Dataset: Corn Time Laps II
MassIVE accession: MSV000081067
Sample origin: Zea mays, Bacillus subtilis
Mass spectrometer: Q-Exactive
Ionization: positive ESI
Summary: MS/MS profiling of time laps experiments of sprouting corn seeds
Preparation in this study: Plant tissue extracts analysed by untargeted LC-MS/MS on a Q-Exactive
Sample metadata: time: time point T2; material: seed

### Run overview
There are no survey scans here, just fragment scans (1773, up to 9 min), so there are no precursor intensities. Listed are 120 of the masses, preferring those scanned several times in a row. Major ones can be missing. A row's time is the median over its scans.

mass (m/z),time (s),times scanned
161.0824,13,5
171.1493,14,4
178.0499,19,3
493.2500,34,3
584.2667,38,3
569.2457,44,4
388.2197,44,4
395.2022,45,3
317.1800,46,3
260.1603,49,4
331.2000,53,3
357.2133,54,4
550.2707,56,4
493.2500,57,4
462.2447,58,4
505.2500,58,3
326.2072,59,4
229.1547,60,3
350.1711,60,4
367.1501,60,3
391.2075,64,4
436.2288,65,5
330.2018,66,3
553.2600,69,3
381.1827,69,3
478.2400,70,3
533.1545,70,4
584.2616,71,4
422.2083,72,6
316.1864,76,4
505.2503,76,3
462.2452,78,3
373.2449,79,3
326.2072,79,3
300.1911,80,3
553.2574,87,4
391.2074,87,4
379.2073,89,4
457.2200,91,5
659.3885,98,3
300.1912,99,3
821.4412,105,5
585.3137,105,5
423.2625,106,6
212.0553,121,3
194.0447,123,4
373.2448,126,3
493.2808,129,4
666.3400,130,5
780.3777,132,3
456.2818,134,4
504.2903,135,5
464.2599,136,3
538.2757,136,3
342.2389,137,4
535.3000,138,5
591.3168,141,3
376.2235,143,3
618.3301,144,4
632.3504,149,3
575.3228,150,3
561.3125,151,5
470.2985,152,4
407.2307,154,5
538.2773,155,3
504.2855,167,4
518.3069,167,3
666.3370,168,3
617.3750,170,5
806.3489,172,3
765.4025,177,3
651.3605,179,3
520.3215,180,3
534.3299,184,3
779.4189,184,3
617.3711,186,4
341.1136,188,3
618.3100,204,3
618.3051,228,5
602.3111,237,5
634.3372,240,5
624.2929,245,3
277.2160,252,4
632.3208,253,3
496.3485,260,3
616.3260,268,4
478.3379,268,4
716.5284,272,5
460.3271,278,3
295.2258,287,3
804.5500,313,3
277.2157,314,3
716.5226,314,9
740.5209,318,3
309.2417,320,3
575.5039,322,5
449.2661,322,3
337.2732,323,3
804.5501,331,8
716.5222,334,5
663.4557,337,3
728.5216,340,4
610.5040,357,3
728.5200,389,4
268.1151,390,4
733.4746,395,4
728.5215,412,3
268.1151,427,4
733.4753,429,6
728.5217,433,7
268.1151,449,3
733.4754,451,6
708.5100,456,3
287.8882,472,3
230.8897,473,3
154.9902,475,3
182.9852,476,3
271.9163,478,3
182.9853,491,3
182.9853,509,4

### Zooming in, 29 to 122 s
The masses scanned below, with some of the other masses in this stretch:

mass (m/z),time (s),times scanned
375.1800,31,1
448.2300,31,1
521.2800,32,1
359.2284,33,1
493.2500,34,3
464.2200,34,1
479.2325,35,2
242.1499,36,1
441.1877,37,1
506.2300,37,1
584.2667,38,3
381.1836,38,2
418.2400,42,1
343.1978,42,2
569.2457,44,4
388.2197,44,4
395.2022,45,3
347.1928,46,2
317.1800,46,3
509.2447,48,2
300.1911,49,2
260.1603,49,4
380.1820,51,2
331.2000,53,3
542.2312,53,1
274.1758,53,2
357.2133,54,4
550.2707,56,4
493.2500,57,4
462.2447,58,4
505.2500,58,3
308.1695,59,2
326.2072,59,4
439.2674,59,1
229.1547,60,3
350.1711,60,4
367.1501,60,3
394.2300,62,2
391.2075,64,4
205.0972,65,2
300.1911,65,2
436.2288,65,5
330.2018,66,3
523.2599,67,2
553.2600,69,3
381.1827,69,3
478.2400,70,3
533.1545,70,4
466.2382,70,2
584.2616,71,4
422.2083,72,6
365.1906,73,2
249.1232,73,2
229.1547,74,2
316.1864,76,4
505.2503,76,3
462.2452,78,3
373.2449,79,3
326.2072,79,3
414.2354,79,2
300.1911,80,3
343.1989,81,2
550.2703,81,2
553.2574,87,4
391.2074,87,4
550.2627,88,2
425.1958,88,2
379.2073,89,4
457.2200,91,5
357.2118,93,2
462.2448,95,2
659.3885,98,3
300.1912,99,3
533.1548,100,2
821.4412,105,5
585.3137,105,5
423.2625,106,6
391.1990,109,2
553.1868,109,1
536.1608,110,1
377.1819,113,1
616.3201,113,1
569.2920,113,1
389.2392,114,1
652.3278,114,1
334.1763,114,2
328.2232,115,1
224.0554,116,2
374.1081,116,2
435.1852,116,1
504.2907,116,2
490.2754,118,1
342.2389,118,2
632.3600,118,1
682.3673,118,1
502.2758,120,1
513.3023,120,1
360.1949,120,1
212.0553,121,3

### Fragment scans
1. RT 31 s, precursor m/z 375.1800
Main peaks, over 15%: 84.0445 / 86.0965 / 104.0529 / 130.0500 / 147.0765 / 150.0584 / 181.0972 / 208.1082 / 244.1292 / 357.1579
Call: Small ions: 147.0765 C5H11N2O3+, 130.0500 C5H8NO3+, 86.0965 C5H12N+, 84.0445 C4H6NO+. Often a marker: 86.0965 (leucine or isoleucine immonium), 84.0445 (glutamate or glutamine fragment); isomers are possible.

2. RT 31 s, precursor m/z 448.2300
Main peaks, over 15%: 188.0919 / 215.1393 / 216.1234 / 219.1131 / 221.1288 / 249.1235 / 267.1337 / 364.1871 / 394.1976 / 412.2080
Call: Tentative composition C19H34N3O9+. This spectrum alone may not be enough to confirm it.
Annotated peaks:
m/z 412.2080 C19H30N3O7+ loss of 2 H2O
m/z 394.1976 C19H28N3O6+ loss of 3 H2O
m/z 364.1871 C18H26N3O5+
m/z 267.1337 C13H19N2O4+
m/z 221.1288 C12H17N2O2+
m/z 219.1131 C12H15N2O2+
m/z 216.1234 C10H18NO4+
m/z 215.1393 C10H19N2O3+
m/z 188.0919 C8H14NO4+

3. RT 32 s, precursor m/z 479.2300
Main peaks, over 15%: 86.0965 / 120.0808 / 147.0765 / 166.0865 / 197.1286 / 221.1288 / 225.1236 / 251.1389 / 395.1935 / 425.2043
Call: Small ions: 147.0765 C5H11N2O3+, 120.0808 C8H10N+, 86.0965 C5H12N+. Often a marker: 120.0808 (phenylalanine immonium), 86.0965 (leucine or isoleucine immonium); isomers are possible.

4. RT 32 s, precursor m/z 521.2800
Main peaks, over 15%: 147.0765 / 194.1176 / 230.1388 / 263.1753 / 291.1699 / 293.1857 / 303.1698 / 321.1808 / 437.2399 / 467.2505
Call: Mass differences fit 3 H2O to 467.2505. Small ions: 147.0765 C5H11N2O3+.

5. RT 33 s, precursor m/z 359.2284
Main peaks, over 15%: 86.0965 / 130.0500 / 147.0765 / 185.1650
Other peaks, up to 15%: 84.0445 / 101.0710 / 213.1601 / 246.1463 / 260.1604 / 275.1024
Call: Likely formula C16H30N4O5 ([M+H]+, ion C16H31N4O5+).
Annotated peaks:
m/z 260.1604 C11H22N3O4+ loss of C5H9NO
m/z 213.1601 C11H21N2O2+
m/z 185.1650 C10H21N2O+
m/z 147.0765 C5H11N2O3+
m/z 130.0500 C5H8NO3+
m/z 101.0710 C4H9N2O+
m/z 86.0965 C5H12N+
m/z 84.0445 C4H6NO+
Ranked candidates for C16H30N4O5 [M+H]+:
Val-Leu-Gln, CC(C)CC(NC(=O)C(N)C(C)C)C(=O)NC(CCC(N)=O)C(=O)O: 0.21
Val-Ile-Gln, CCC(C)C(NC(=O)C(N)C(C)C)C(=O)NC(CCC(N)=O)C(=O)O: 0.12
not listed: 0.67

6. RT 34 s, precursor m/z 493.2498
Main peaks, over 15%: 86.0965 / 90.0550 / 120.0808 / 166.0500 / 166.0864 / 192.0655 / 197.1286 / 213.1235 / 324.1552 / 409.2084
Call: Tentative composition C20H37N4O10+.
Annotated peaks:
m/z 324.1552 C17H24O6+•
m/z 213.1235 C10H17N2O3+
m/z 197.1286 C10H17N2O2+
m/z 192.0655 C10H10NO3+
m/z 166.0864 C9H12NO2+
m/z 166.0500 C8H8NO3+
m/z 120.0808 C8H10N+
m/z 90.0550 C3H8NO2+
m/z 86.0965 C5H12N+

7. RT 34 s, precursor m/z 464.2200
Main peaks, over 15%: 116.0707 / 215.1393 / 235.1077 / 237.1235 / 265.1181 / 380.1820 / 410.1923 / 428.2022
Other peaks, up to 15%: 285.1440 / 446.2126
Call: Small ions: 116.0707 C5H10NO2+.

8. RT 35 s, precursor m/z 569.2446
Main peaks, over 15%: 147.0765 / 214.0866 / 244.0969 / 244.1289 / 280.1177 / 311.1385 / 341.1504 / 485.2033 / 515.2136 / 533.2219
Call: Likely formula C25H36N4O11 ([M+H]+, ion C25H37N4O11+). A better scan would help confirm this.
Annotated peaks:
m/z 533.2219 C25H33N4O9+ loss of 2 H2O
m/z 515.2136 C25H31N4O8+ loss of 3 H2O
m/z 341.1504 C19H21N2O4+
m/z 311.1385 C18H19N2O3+
m/z 280.1177 C14H18NO5+
m/z 244.1289 C10H18N3O4+
m/z 244.0969 C14H14NO3+
m/z 214.0866 C13H12NO2+
m/z 147.0765 C5H11N2O3+

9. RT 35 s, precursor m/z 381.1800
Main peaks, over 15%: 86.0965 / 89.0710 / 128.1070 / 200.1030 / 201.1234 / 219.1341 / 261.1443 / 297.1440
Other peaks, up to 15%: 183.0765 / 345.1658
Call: Small ions: 89.0710 C3H9N2O+, 86.0965 C5H12N+. Often a marker: 86.0965 (leucine or isoleucine immonium); isomers are possible. Ranked ion formulas (unconfirmed): C14H29N4O6S+, score 0.11.

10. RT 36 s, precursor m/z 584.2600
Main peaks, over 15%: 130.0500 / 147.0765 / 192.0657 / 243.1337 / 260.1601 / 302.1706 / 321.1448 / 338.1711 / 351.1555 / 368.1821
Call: Small ions: 130.0500 C5H8NO3+. Ranked ion formulas (unconfirmed): C30H38N3O9+, score 0.20.

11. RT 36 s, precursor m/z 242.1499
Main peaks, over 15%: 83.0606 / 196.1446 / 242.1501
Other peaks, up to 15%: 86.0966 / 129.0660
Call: Likely formula C11H19N3O3 ([M+H]+, ion C11H20N3O3+).
Annotated peaks:
m/z 242.1501 C11H20N3O3+ (precursor)
m/z 196.1446 C10H18N3O+ loss of CH2O2
m/z 129.0660 C5H9N2O2+
m/z 83.0606 C4H7N2+
Ranked candidates for C11H19N3O3 [M+H]+:
CCC(C)C(NC(=O)C1CCC(N)=N1)C(=O)O (in silico): 0.10
CC(C)CC(NC(=O)C1CCC(N)=N1)C(=O)O (in silico): 0.09
not listed: 0.81

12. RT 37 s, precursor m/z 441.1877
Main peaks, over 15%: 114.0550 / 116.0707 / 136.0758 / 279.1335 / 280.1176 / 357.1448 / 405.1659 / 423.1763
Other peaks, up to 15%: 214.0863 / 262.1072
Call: Likely formula C20H28N2O9 ([M+H]+, ion C20H29N2O9+).
Annotated peaks:
m/z 423.1763 C20H27N2O8+ loss of H2O
m/z 405.1659 C20H25N2O7+ loss of 2 H2O
m/z 357.1448 C19H21N2O5+
m/z 280.1176 C14H18NO5+
m/z 279.1335 C14H19N2O4+
m/z 262.1072 C14H16NO4+
m/z 214.0863 C13H12NO2+
m/z 136.0758 C8H10NO+
m/z 116.0707 C5H10NO2+
m/z 114.0550 C5H8NO2+
Ranked candidates for C20H28N2O9 [M+H]+:
O=C(CNC(Cc1ccc(O)cc1)C(=O)N1CCCC1C(=O)O)C(O)C(O)C(O)CO (in silico): 0.09
O=C(O)C1CCCN1C(=O)C(Cc1ccc(O)cc1)NCC1(O)OC(CO)C(O)C1O (in silico): 0.05
not listed: 0.86

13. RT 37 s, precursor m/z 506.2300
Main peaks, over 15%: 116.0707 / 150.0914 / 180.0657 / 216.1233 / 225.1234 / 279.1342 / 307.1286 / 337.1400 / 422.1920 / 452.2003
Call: Mass differences fit 3 H2O to 452.2003. Small ions: 116.0707 C5H10NO2+.

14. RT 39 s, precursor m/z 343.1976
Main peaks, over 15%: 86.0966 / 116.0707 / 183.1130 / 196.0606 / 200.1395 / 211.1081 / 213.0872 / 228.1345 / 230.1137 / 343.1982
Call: Tentatively Leu-Asn-Pro, CC(C)CC(N)C(=O)NC(CC(N)=O)C(=O)N1CCCC1C(=O)O or a related isomer (C15H26N4O5, [M+H]+).
Annotated peaks:
m/z 343.1982 C15H27N4O5+ (precursor)
m/z 230.1137 C9H16N3O4+
m/z 228.1345 C10H18N3O3+
m/z 213.0872 C9H13N2O4+
m/z 211.1081 C10H15N2O3+
m/z 200.1395 C9H18N3O2+
m/z 196.0606 C9H10NO4+
m/z 183.1130 C9H15N2O2+
m/z 116.0707 C5H10NO2+
m/z 86.0966 C5H12N+

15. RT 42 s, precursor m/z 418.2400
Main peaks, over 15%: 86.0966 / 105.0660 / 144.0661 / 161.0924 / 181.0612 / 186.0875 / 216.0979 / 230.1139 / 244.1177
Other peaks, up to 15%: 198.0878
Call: Small ions: 144.0661 C6H10NO3+, 86.0966 C5H12N+. Often a marker: 86.0966 (leucine or isoleucine immonium); isomers are possible.

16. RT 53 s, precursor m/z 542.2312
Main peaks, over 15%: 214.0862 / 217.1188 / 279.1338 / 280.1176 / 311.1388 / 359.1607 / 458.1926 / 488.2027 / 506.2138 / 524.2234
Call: Mass differences fit H2O to 524.2234. Ranked ion formulas (unconfirmed): C28H36N3O6S+, score 0.16.

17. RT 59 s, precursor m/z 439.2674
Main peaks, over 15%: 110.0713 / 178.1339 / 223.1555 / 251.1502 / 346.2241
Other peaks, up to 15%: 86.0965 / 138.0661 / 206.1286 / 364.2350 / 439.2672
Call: Likely formula C20H34N6O5 ([M+H]+, ion C20H35N6O5+). A better scan would help confirm this.
Annotated peaks:
m/z 439.2672 C20H35N6O5+ (precursor)
m/z 364.2350 C18H30N5O3+ loss of C2H5NO2
m/z 346.2241 C18H28N5O2+ loss of C2H7NO3
m/z 251.1502 C12H19N4O2+
m/z 223.1555 C11H19N4O+
m/z 206.1286 C11H16N3O+
m/z 178.1339 C10H16N3+
m/z 138.0661 C6H8N3O+
m/z 110.0713 C5H8N3+
m/z 86.0965 C5H12N+

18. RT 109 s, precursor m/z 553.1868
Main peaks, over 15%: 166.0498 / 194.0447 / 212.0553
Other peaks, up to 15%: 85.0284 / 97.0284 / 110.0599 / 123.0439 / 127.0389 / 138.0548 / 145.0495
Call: Tentatively DIBOA dihexose, COc1ccc2c(c1)OC(OC1OC(CO)C(O)C(OC3OC(CO)C(O)C(O)C3O)C1O)C(=O)N2O or a related isomer (C21H29NO15, [M+NH4]+).
Annotated peaks:
m/z 212.0553 C9H10NO5+
m/z 194.0447 C9H8NO4+
m/z 166.0498 C8H8NO3+
m/z 145.0495 C6H9O4+
m/z 85.0284 C4H5O2+
Ranked candidates for C21H29NO15 [M+NH4]+:
DIBOA dihexose, COc1ccc2c(c1)OC(OC1OC(CO)C(O)C(OC3OC(CO)C(O)C(O)C3O)C1O)C(=O)N2O: 0.26
COc1ccc2c(c1)OC(OC1OC(CO)C(O)C(O)C1O)C(=O)N2OC1OC(CO)C(O)C(O)C1O: 0.13
COc1ccc2c(c1)OC(OC1OC(COC3OC(CO)C(O)C(O)C3O)C(O)C(O)C1O)C(=O)N2O (in silico): 0.05
COc1ccc2c(c1)OC(OC1OC(CO)C(OC3OC(CO)C(O)C(O)C3O)C(O)C1O)C(=O)N2O (in silico): 0.03
DIMBOA + O-Hex-Hex, COc1ccc2c(c1)OC(OC1OC(CO)C(O)C(O)C1OC1OC(CO)C(O)C(O)C1O)C(=O)N2O (in silico): 0.03
not listed: 0.50

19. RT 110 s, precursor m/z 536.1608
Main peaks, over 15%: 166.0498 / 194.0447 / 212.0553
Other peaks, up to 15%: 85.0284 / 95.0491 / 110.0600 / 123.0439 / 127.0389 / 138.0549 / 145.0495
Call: Elutes with scan 18, and the two masses fit one molecule, C21H29NO15, as [M+NH4]+ there and [M+H]+ here. So this ion is probably C21H30NO15+.
Annotated peaks:
m/z 212.0553 C9H10NO5+
m/z 194.0447 C9H8NO4+
m/z 166.0498 C8H8NO3+
m/z 145.0495 C6H9O4+
m/z 138.0549 C7H8NO2+
m/z 127.0389 C6H7O3+
m/z 110.0600 C6H8NO+
m/z 85.0284 C4H5O2+

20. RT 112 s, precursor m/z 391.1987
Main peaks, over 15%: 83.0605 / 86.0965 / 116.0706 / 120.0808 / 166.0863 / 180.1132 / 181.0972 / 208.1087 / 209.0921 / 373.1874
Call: Likely formula C19H26N4O5 ([M+H]+, ion C19H27N4O5+).
Annotated peaks:
m/z 373.1874 C19H25N4O4+ loss of H2O
m/z 209.0921 C10H13N2O3+
m/z 208.1087 C10H14N3O2+
m/z 181.0972 C9H13N2O2+
m/z 180.1132 C9H14N3O+
m/z 166.0863 C9H12NO2+
m/z 120.0808 C8H10N+
m/z 116.0706 C5H10NO2+
m/z 86.0965 C5H12N+
m/z 83.0605 C4H7N2+
Ranked candidates for C19H26N4O5 [M+H]+:
Gln-Phe-Pro, NC(=O)CCC(N)C(=O)NC(Cc1ccccc1)C(=O)N1CCCC1C(=O)O: 0.11
Gln-Pro-Phe, NC(=O)CCC(N)C(=O)N1CCCC1C(=O)NC(Cc1ccccc1)C(=O)O: 0.06
not listed: 0.83

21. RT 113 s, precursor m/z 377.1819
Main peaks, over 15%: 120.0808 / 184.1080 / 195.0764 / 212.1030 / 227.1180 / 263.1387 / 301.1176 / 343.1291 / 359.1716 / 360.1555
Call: Tentatively Asn-Pro-Phe, NC(=O)CC(N)C(=O)N1CCCC1C(=O)NC(Cc1ccccc1)C(=O)O or a related isomer (C18H24N4O5, [M+H]+).
Annotated peaks:
m/z 360.1555 C18H22N3O5+ loss of NH3
m/z 359.1716 C18H23N4O4+ loss of H2O
m/z 301.1176 C16H17N2O4+ loss of C2H8N2O
m/z 263.1387 C14H19N2O3+
m/z 227.1180 C14H15N2O+
m/z 212.1030 C9H14N3O3+
m/z 195.0764 C9H11N2O3+
m/z 184.1080 C8H14N3O2+
m/z 120.0808 C8H10N+

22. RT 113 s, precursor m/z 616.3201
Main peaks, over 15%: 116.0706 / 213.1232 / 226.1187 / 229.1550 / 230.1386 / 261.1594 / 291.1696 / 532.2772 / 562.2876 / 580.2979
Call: Tentative composition C27H46N5O11+.
Annotated peaks:
m/z 580.2979 C27H42N5O9+ loss of 2 H2O
m/z 562.2876 C27H40N5O8+ loss of 3 H2O
m/z 291.1696 C16H23N2O3+
m/z 261.1594 C15H21N2O2+
m/z 229.1550 C11H21N2O3+
m/z 226.1187 C10H16N3O3+
m/z 213.1232 C10H17N2O3+
m/z 116.0706 C5H10NO2+
Ranked candidates for C27H45N5O11 [M+H]+:
CC(C)CC(NCC(=O)C(O)C(O)C(O)CO)C(=O)NC(CCC(N)=O)C(=O)N1CCCC1C(=O)N1CCCC1C(=O)O (in silico): 0.11
not listed: 0.89

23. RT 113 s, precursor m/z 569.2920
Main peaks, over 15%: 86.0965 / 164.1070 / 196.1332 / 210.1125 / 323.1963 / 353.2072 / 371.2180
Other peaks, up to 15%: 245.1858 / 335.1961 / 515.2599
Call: Tentative composition C23H42N6NaO9+. Another ion of the same compound would help confirm this.
Annotated peaks:
m/z 245.1858 C12H25N2O3+
m/z 210.1125 C11H16NO3+
m/z 196.1332 C11H18NO2+
m/z 164.1070 C10H14NO+
m/z 86.0965 C5H12N+

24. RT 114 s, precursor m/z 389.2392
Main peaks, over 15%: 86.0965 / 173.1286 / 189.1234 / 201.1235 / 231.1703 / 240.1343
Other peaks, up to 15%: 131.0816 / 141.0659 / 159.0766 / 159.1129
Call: Likely formula C17H32N4O6 ([M+H]+, ion C17H33N4O6+).
Annotated peaks:
m/z 240.1343 C11H18N3O3+
m/z 231.1703 C11H23N2O3+
m/z 201.1235 C9H17N2O3+
m/z 189.1234 C8H17N2O3+
m/z 173.1286 C8H17N2O2+
m/z 159.1129 C7H15N2O2+
m/z 159.0766 C6H11N2O3+
m/z 141.0659 C6H9N2O2+
m/z 131.0816 C5H11N2O2+
m/z 86.0965 C5H12N+

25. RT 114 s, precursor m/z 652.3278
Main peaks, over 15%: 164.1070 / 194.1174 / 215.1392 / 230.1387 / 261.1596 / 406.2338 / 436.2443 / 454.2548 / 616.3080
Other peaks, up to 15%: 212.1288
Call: Tentative composition C31H47N4O11+. The selected precursor is its M+1 isotope peak.

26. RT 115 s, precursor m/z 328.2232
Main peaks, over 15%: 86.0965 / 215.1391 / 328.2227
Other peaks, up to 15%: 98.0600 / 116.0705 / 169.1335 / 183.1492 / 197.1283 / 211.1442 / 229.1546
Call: Likely formula C16H29N3O4 ([M+H]+, ion C16H30N3O4+).
Annotated peaks:
m/z 328.2227 C16H30N3O4+ (precursor)
m/z 229.1546 C11H21N2O3+ loss of C5H9NO
m/z 215.1391 C10H19N2O3+
m/z 211.1442 C11H19N2O2+
m/z 183.1492 C10H19N2O+
m/z 169.1335 C9H17N2O+
m/z 86.0965 C5H12N+
Ranked candidates for C16H29N3O4 [M+H]+:
Ile-Pro-Val, CCC(C)C(N)C(=O)N1CCCC1C(=O)NC(C(=O)O)C(C)C: 0.28
Leu-Pro-Val, CC(C)CC(N)C(=O)N1CCCC1C(=O)NC(C(=O)O)C(C)C: 0.14
Diprotin B, CC(C)CC(NC(=O)C1CCCN1C(=O)C(N)C(C)C)C(=O)O: 0.08
CCC(C)C(NC(=O)C1CCCN1C(=O)C(N)C(C)C)C(=O)O: 0.06
not listed: 0.44

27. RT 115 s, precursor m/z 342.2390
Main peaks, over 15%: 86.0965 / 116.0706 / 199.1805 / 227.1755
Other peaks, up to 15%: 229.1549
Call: Composition C17H32N3O4+; not identified further. May be an in-source fragment.
Annotated peaks:
m/z 227.1755 C12H23N2O2+
m/z 199.1805 C11H23N2O+
m/z 116.0706 C5H10NO2+
m/z 86.0965 C5H12N+

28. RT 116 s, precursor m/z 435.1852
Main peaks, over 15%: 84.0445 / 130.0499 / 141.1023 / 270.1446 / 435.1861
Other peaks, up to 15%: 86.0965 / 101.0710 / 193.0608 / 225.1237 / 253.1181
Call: Small ions: 130.0499 C5H8NO3+, 101.0710 C4H9N2O+, 86.0965 C5H12N+, 84.0445 C4H6NO+. Often a marker: 84.0445 (glutamate or glutamine fragment); isomers are possible. Ranked ion formulas (unconfirmed): C20H27N4O7+, score 0.17.

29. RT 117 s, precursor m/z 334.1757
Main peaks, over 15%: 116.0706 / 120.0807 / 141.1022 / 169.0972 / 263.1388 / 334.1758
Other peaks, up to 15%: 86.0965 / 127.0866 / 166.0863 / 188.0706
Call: [M+H]+ of C17H23N3O4; probably Ala-Pro-Phe, CC(N)C(=O)N1CCCC1C(=O)NC(Cc1ccccc1)C(=O)O or a near isomer.
Annotated peaks:
m/z 334.1758 C17H24N3O4+ (precursor)
m/z 263.1388 C14H19N2O3+ loss of C3H5NO
m/z 188.0706 C11H10NO2+
m/z 169.0972 C8H13N2O2+
m/z 166.0863 C9H12NO2+
m/z 141.1022 C7H13N2O+
m/z 127.0866 C6H11N2O+
m/z 120.0807 C8H10N+
m/z 116.0706 C5H10NO2+
m/z 86.0965 C5H12N+

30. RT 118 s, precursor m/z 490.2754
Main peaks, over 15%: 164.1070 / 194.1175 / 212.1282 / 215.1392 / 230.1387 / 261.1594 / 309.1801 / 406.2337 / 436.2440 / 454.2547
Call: Likely formula C22H39N3O9 ([M+H]+, ion C22H40N3O9+).
Annotated peaks:
m/z 454.2547 C22H36N3O7+ loss of 2 H2O
m/z 436.2440 C22H34N3O6+ loss of 3 H2O
m/z 406.2337 C21H32N3O5+
m/z 309.1801 C16H25N2O4+
m/z 261.1594 C15H21N2O2+
m/z 230.1387 C11H20NO4+
m/z 215.1392 C10H19N2O3+
m/z 212.1282 C11H18NO3+
m/z 194.1175 C11H16NO2+
m/z 164.1070 C10H14NO+

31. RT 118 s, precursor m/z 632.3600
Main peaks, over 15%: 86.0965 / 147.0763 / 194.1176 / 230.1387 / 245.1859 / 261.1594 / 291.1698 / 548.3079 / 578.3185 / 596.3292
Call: Small ions: 147.0763 C5H11N2O3+, 86.0965 C5H12N+. Often a marker: 86.0965 (leucine or isoleucine immonium); isomers are possible.

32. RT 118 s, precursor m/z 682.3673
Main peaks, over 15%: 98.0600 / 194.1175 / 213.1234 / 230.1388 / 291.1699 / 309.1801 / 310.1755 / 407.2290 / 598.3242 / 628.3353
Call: Mass differences fit 3 H2O to 628.3353.

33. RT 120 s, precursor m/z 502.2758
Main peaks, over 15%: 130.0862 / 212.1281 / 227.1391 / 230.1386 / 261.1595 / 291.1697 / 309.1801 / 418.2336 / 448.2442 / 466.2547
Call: Tentative composition C23H40N3O9+.
Annotated peaks:
m/z 466.2547 C23H36N3O7+ loss of 2 H2O
m/z 448.2442 C23H34N3O6+ loss of 3 H2O
m/z 418.2336 C22H32N3O5+
m/z 309.1801 C16H25N2O4+
m/z 291.1697 C16H23N2O3+
m/z 261.1595 C15H21N2O2+
m/z 230.1386 C11H20NO4+
m/z 227.1391 C11H19N2O3+
m/z 212.1281 C11H18NO3+
m/z 130.0862 C6H12NO2+

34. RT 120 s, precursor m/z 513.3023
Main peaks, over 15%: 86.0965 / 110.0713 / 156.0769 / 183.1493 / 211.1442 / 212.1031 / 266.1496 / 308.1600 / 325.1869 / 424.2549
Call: Small ions: 86.0965 C5H12N+. Often a marker: 86.0965 (leucine or isoleucine immonium); isomers are possible.

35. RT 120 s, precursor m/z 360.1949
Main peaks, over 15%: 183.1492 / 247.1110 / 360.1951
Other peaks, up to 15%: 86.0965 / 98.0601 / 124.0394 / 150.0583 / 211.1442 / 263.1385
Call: Tentatively Ile-Pro-Met, CCC(C)C(N)C(=O)N1CCCC1C(=O)NC(CCSC)C(=O)O or a related isomer (C16H29N3O4S, [M+H]+).
Annotated peaks:
m/z 360.1951 C16H30N3O4S+ (precursor)
m/z 247.1110 C10H19N2O3S+
m/z 211.1442 C11H19N2O2+
m/z 183.1492 C10H19N2O+
m/z 150.0583 C5H12NO2S+
m/z 86.0965 C5H12N+
Ranked candidates for C16H29N3O4S [M+H]+:
Ile-Pro-Met, CCC(C)C(N)C(=O)N1CCCC1C(=O)NC(CCSC)C(=O)O: 0.24
Leu-Pro-Met, CSCCC(NC(=O)C1CCCN1C(=O)C(N)CC(C)C)C(=O)O: 0.08
not listed: 0.68

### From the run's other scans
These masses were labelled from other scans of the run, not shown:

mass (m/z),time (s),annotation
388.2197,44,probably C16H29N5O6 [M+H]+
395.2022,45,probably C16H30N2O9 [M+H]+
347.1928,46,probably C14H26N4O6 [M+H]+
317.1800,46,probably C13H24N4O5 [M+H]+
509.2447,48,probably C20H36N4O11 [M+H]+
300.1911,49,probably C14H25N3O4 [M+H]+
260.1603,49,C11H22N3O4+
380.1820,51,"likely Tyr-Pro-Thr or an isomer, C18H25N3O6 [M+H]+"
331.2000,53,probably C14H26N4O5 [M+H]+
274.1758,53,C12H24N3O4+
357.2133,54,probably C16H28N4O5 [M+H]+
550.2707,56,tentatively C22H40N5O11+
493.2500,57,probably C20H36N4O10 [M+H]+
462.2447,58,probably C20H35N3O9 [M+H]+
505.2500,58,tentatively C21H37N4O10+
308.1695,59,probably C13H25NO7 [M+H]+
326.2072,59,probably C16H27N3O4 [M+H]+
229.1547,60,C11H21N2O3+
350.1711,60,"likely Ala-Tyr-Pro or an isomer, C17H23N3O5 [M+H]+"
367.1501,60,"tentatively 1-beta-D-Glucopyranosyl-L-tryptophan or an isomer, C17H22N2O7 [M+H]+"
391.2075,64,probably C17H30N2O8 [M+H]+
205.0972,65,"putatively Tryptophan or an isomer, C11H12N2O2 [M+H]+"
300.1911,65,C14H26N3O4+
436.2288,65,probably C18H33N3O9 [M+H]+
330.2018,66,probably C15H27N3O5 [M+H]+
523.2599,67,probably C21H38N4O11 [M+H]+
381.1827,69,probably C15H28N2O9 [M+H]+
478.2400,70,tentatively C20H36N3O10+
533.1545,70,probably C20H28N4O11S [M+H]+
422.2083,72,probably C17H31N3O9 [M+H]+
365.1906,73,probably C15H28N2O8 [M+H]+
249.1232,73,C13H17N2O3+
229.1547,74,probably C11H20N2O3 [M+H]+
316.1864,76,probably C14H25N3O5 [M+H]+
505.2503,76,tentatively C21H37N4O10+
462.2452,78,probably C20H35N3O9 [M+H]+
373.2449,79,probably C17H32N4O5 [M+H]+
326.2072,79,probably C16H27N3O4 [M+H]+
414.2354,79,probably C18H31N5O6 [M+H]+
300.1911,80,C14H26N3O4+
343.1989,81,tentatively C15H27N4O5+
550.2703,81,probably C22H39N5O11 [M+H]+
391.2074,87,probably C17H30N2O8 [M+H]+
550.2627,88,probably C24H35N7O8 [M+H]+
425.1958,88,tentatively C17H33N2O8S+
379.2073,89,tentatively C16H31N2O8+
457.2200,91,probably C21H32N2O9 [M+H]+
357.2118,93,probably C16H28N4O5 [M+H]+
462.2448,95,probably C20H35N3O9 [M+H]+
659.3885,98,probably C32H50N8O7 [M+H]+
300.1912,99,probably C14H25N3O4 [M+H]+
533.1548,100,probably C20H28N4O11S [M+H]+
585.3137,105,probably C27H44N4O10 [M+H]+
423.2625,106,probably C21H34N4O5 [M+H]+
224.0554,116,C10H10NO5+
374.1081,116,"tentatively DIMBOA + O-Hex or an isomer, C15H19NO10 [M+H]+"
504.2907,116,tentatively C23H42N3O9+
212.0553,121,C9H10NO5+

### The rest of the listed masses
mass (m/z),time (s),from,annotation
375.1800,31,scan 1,unknown
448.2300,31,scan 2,tentatively C19H34N3O9+
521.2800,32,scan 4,unknown
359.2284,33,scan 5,probably C16H30N4O5 [M+H]+
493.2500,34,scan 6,tentatively C20H37N4O10+
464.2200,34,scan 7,unknown
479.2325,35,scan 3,unknown
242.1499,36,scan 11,probably C11H19N3O3 [M+H]+
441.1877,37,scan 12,probably C20H28N2O9 [M+H]+
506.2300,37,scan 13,unknown
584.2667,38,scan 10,unknown
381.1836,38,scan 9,unknown
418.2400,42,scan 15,unknown
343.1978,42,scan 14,"tentatively Leu-Asn-Pro or an isomer, C15H26N4O5 [M+H]+"
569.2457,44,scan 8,probably C25H36N4O11 [M+H]+
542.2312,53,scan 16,unknown
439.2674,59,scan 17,probably C20H34N6O5 [M+H]+
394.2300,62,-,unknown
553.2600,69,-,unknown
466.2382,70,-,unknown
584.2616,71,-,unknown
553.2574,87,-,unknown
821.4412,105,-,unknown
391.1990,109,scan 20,probably C19H26N4O5 [M+H]+
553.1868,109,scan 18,"tentatively DIBOA dihexose or an isomer, C21H29NO15 [M+NH4]+"
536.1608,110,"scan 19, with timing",probably [M+H]+ of the molecule that gives 553.1868 (tentatively DIBOA dihexose or an isomer)
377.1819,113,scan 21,"tentatively Asn-Pro-Phe or an isomer, C18H24N4O5 [M+H]+"
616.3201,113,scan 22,tentatively C27H46N5O11+
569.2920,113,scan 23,tentatively C23H42N6NaO9+
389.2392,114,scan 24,probably C17H32N4O6 [M+H]+
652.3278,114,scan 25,perhaps an isotope peak of C31H47N4O11+
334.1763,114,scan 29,"likely Ala-Pro-Phe or an isomer, C17H23N3O4 [M+H]+"
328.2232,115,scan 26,probably C16H29N3O4 [M+H]+
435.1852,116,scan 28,unknown
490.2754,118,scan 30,probably C22H39N3O9 [M+H]+
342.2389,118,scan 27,C17H32N3O4+
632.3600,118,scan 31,unknown
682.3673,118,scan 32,unknown
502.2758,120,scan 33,tentatively C23H40N3O9+
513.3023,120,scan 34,unknown
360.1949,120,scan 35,"tentatively Ile-Pro-Met or an isomer, C16H29N3O4S [M+H]+"

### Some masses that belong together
- At 109 s, 2 masses probably come from one molecule, tentatively DIBOA dihexose or an isomer (C21H29NO15): 553.1868 [M+NH4]+ and 536.1608 [M+H]+.